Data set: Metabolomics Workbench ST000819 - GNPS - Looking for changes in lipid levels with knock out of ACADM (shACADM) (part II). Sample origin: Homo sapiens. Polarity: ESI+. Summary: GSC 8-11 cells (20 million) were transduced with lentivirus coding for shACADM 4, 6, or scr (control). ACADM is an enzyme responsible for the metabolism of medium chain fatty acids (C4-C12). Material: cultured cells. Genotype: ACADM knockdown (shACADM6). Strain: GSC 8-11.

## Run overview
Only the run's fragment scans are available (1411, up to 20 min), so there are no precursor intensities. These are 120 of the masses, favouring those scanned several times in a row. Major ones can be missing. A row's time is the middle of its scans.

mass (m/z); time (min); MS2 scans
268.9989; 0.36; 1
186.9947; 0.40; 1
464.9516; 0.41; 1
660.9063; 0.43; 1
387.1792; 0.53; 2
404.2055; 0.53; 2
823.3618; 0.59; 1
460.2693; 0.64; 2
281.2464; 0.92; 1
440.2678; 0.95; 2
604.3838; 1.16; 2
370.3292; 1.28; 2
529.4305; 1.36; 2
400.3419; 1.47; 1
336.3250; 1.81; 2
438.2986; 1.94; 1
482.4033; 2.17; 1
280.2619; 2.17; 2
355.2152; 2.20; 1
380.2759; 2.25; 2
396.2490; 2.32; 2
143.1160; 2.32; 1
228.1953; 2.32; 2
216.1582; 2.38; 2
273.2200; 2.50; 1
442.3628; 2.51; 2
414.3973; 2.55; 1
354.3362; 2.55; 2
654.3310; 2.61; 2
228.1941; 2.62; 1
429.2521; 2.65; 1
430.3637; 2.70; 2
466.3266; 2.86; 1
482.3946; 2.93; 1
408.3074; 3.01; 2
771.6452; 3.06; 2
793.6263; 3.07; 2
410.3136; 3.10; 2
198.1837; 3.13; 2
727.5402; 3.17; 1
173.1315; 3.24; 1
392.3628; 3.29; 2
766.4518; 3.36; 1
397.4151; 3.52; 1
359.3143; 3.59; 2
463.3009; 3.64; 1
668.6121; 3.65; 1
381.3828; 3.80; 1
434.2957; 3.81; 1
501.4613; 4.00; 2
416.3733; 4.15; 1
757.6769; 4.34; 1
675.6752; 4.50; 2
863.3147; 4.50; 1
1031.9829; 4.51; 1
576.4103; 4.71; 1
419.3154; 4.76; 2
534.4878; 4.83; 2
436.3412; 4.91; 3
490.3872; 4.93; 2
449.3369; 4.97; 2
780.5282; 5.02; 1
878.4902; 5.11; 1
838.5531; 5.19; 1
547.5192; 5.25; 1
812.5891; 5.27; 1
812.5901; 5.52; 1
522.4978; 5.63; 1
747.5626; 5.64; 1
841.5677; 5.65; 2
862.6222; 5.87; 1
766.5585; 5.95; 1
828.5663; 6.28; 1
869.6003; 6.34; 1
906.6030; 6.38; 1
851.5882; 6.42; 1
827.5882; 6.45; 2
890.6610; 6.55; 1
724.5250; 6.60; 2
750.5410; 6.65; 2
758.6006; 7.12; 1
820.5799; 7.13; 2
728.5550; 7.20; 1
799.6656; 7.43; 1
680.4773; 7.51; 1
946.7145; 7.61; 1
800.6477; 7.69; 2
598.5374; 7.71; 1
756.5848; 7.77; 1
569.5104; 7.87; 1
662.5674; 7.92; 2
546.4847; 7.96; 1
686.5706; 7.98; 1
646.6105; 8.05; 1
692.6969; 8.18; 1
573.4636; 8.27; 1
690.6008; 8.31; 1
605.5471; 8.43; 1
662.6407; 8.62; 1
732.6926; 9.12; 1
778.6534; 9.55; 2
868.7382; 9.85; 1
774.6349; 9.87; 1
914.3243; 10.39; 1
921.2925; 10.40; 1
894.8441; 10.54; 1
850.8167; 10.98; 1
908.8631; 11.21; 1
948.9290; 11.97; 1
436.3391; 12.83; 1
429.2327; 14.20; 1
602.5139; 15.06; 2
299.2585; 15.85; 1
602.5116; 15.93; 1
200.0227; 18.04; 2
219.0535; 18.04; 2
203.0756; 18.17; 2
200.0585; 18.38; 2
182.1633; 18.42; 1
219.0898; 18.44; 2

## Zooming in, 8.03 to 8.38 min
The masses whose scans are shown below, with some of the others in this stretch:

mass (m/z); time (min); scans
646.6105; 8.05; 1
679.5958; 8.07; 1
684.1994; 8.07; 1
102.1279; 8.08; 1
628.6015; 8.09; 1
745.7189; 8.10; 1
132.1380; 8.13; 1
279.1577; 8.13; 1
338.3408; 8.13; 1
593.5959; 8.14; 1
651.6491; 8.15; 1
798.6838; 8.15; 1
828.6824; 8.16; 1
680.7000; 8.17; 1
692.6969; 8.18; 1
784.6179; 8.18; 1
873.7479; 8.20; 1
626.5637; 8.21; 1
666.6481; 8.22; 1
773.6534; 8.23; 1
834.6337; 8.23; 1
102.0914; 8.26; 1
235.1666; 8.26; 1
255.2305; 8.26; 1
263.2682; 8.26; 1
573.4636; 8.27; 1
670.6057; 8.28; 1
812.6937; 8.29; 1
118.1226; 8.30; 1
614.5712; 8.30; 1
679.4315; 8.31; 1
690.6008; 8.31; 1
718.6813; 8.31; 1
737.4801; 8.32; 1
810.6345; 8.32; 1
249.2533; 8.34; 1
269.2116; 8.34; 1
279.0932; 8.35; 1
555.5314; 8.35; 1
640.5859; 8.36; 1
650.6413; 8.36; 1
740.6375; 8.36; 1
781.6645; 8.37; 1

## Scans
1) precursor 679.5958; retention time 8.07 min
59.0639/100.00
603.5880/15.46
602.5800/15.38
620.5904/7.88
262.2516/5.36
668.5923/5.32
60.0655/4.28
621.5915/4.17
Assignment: Ion formula probably C41H79N2O5+. This ion alone may not settle the call.

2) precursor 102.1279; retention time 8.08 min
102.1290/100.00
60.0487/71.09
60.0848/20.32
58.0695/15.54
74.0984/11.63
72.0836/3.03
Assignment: Ion formula probably C6H16N+. Some main peaks are unassigned, so the spectrum may be mixed.

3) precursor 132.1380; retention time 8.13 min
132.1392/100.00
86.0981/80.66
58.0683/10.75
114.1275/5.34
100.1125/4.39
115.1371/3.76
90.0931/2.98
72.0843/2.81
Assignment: Ion formula probably C7H18NO+. The call may need more than this one scan.

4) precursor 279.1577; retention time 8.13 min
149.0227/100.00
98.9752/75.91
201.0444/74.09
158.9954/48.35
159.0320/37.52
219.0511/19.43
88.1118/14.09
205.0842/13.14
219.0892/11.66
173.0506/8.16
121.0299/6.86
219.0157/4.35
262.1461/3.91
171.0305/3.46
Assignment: Reads as calcium adduct ion (CaC10H27N2O4+).

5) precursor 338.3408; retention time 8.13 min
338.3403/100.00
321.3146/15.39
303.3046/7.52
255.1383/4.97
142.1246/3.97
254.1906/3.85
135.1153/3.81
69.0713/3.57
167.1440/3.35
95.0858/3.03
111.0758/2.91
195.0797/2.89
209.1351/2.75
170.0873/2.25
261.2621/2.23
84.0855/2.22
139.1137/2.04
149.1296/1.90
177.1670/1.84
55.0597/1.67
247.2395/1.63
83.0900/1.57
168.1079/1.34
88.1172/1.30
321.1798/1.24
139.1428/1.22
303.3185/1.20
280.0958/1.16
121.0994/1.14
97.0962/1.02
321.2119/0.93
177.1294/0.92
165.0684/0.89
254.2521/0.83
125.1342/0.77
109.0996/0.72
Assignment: Ion formula C22H44NO+; adduct and structure open.

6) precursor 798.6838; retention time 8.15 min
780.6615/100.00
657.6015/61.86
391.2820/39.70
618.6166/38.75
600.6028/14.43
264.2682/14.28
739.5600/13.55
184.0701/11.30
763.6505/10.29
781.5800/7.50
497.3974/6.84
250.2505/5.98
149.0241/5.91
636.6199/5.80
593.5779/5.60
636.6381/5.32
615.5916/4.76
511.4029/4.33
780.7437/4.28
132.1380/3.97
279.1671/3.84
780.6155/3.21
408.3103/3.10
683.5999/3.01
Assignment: Ion formula C47H92NO8+; adduct and structure open.
Peak formulas, by exact mass:
149.0241 = C8H5O3+
264.2682 = C18H34N+
391.2820 = C24H39O4+
600.6028 = C41H78NO+
615.5916 = C38H79O5+
618.6166 = C41H80NO2+
657.6015 = C40H81O6+

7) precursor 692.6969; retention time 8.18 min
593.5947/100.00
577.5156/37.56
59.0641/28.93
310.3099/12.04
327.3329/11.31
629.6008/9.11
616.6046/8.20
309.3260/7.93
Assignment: A weak lead: FA 22:1 amide, C22H43NO, [2M+NH4]+. This ion alone may not settle the call.
Peak formulas, by exact mass:
309.3260 = C20H41N2+
310.3099 = C20H40NO+
593.5947 = C38H77N2O2+ (C6H13N lost)

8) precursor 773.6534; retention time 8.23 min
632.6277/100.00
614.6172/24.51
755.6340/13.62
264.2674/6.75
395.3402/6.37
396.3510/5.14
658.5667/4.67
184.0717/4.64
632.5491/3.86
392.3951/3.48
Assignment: A weak lead: PE-Cer 42:1;O2, C44H89N2O6P, [M+H]+.
Peak formulas, by exact mass:
184.0717 = C5H15NO4P+
264.2674 = C18H34N+

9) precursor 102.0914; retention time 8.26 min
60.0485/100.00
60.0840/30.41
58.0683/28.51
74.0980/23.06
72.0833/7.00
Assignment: Ion formula probably C5H12NO+.

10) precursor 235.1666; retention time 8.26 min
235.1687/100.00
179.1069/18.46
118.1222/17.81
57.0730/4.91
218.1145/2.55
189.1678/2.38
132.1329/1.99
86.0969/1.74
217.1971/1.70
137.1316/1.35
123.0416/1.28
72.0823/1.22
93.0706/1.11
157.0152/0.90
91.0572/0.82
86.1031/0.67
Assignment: Tentatively 3,5-Ditert-butyl-4-hydroxybenzaldehyde, CC(C)(C)c1cc(C=O)cc(C(C)(C)C)c1O or a related isomer (C15H22O2, [M+H]+).

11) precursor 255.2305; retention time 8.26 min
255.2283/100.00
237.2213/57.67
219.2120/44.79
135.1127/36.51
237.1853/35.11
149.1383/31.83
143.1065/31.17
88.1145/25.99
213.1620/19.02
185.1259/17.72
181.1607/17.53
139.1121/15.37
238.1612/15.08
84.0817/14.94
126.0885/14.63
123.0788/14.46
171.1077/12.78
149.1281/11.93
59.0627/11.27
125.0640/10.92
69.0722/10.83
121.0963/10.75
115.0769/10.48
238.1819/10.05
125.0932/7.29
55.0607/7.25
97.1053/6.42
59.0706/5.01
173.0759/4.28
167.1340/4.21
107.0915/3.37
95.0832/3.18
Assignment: Losses from the precursor: H2O to 237.2213. Fragments with one fitting formula: 139.1121 C9H15O+.

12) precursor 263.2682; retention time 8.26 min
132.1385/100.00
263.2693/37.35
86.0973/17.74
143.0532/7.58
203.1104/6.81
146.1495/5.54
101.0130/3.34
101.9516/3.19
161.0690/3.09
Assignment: The ion at 132.1385 would be the monomer if this is a proton-bound dimer. Fragments with one fitting formula: 132.1385 C7H18NO+.

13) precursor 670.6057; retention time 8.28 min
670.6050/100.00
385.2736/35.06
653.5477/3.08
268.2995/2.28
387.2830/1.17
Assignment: Ion formula C42H81NNaO3+; adduct and structure open. This ion alone may not settle the call.

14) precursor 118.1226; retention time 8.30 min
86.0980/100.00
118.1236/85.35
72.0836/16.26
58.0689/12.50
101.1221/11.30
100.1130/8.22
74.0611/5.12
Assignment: Ion formula probably C6H16NO+. The call may need more than this one scan. Some main peaks are unassigned, so the spectrum may be mixed.

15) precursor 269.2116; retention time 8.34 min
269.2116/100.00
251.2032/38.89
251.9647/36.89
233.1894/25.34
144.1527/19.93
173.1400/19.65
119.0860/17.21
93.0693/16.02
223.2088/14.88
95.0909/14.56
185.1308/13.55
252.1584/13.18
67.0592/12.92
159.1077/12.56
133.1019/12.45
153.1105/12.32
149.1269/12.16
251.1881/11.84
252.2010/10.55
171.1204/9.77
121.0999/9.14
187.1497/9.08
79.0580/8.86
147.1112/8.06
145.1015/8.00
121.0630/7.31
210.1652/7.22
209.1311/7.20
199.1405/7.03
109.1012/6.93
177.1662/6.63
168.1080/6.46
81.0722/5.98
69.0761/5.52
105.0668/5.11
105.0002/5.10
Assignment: Ion formula probably C16H29O3+.

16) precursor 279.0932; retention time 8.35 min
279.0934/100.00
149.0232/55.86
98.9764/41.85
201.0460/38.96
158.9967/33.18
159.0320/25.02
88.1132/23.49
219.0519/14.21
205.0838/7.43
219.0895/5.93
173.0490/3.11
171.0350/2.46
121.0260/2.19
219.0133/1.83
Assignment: Ion formula C18H16OP+; adduct and structure open. Some main peaks are unassigned, so the spectrum may be mixed.

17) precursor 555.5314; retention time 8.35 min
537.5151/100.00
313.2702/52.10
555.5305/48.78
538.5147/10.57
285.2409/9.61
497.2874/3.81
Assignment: Ion formula C35H71O4+; adduct and structure open. This scan alone may not settle the call.

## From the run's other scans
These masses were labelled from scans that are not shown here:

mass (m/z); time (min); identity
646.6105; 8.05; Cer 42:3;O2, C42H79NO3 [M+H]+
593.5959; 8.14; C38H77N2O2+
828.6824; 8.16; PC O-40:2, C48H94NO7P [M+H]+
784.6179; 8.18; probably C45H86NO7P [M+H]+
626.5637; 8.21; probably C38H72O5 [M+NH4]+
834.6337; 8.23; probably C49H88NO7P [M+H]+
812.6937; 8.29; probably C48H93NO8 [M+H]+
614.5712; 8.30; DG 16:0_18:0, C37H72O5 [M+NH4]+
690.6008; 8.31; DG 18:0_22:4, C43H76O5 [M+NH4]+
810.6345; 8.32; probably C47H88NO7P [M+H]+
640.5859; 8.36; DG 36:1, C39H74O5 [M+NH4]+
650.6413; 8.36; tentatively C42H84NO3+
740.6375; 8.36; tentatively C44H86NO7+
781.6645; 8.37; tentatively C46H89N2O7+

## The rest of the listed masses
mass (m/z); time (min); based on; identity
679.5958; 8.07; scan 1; tentatively C41H79N2O5+
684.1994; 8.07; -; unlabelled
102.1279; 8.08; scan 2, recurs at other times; tentatively C6H16N+ (the spectrum may be mixed) (perhaps background, or a peak's tail)
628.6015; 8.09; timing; probably [M+H-H2O]+ of the molecule that gives 646.6105 (Cer 42:3;O2)
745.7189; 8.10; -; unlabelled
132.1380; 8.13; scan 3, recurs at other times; tentatively C7H18NO+ (perhaps background, or a peak's tail)
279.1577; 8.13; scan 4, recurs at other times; probably a calcium adduct ion (perhaps background, or a peak's tail)
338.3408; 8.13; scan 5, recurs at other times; probably C22H44NO+ (perhaps background, or a peak's tail)
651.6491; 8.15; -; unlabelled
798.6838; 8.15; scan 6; C47H92NO8+
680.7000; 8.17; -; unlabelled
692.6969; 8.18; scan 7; tentatively FA 22:1 amide, C22H43NO [2M+NH4]+, usually a lab contaminant
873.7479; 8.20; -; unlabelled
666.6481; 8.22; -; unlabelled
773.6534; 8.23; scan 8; tentatively PE-Cer 42:1;O2, C44H89N2O6P [M+H]+
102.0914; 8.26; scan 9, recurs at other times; tentatively C5H12NO+ (perhaps background, or a peak's tail)
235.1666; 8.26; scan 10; tentatively 3,5-Ditert-butyl-4-hydroxybenzaldehyde or an isomer, C15H22O2 [M+H]+, usually a lab contaminant
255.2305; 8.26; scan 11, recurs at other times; unlabelled (perhaps background, or a peak's tail)
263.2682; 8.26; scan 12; unlabelled
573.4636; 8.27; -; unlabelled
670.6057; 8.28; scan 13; probably C42H81NNaO3+
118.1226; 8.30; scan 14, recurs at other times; tentatively C6H16NO+ (the spectrum may be mixed) (perhaps background, or a peak's tail)
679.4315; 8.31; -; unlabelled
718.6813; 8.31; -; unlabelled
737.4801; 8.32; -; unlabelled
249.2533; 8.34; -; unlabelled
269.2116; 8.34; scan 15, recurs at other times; tentatively C16H29O3+ (perhaps background, or a peak's tail)
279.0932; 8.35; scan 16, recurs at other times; probably C18H16OP+ (the spectrum may be mixed) (perhaps background, or a peak's tail)
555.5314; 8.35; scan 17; probably C35H71O4+

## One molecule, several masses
- At 8.05 min, 2 masses probably come from one molecule, Cer 42:3;O2 (C42H79NO3): 646.6105 [M+H]+ and 628.6015 [M+H-H2O]+.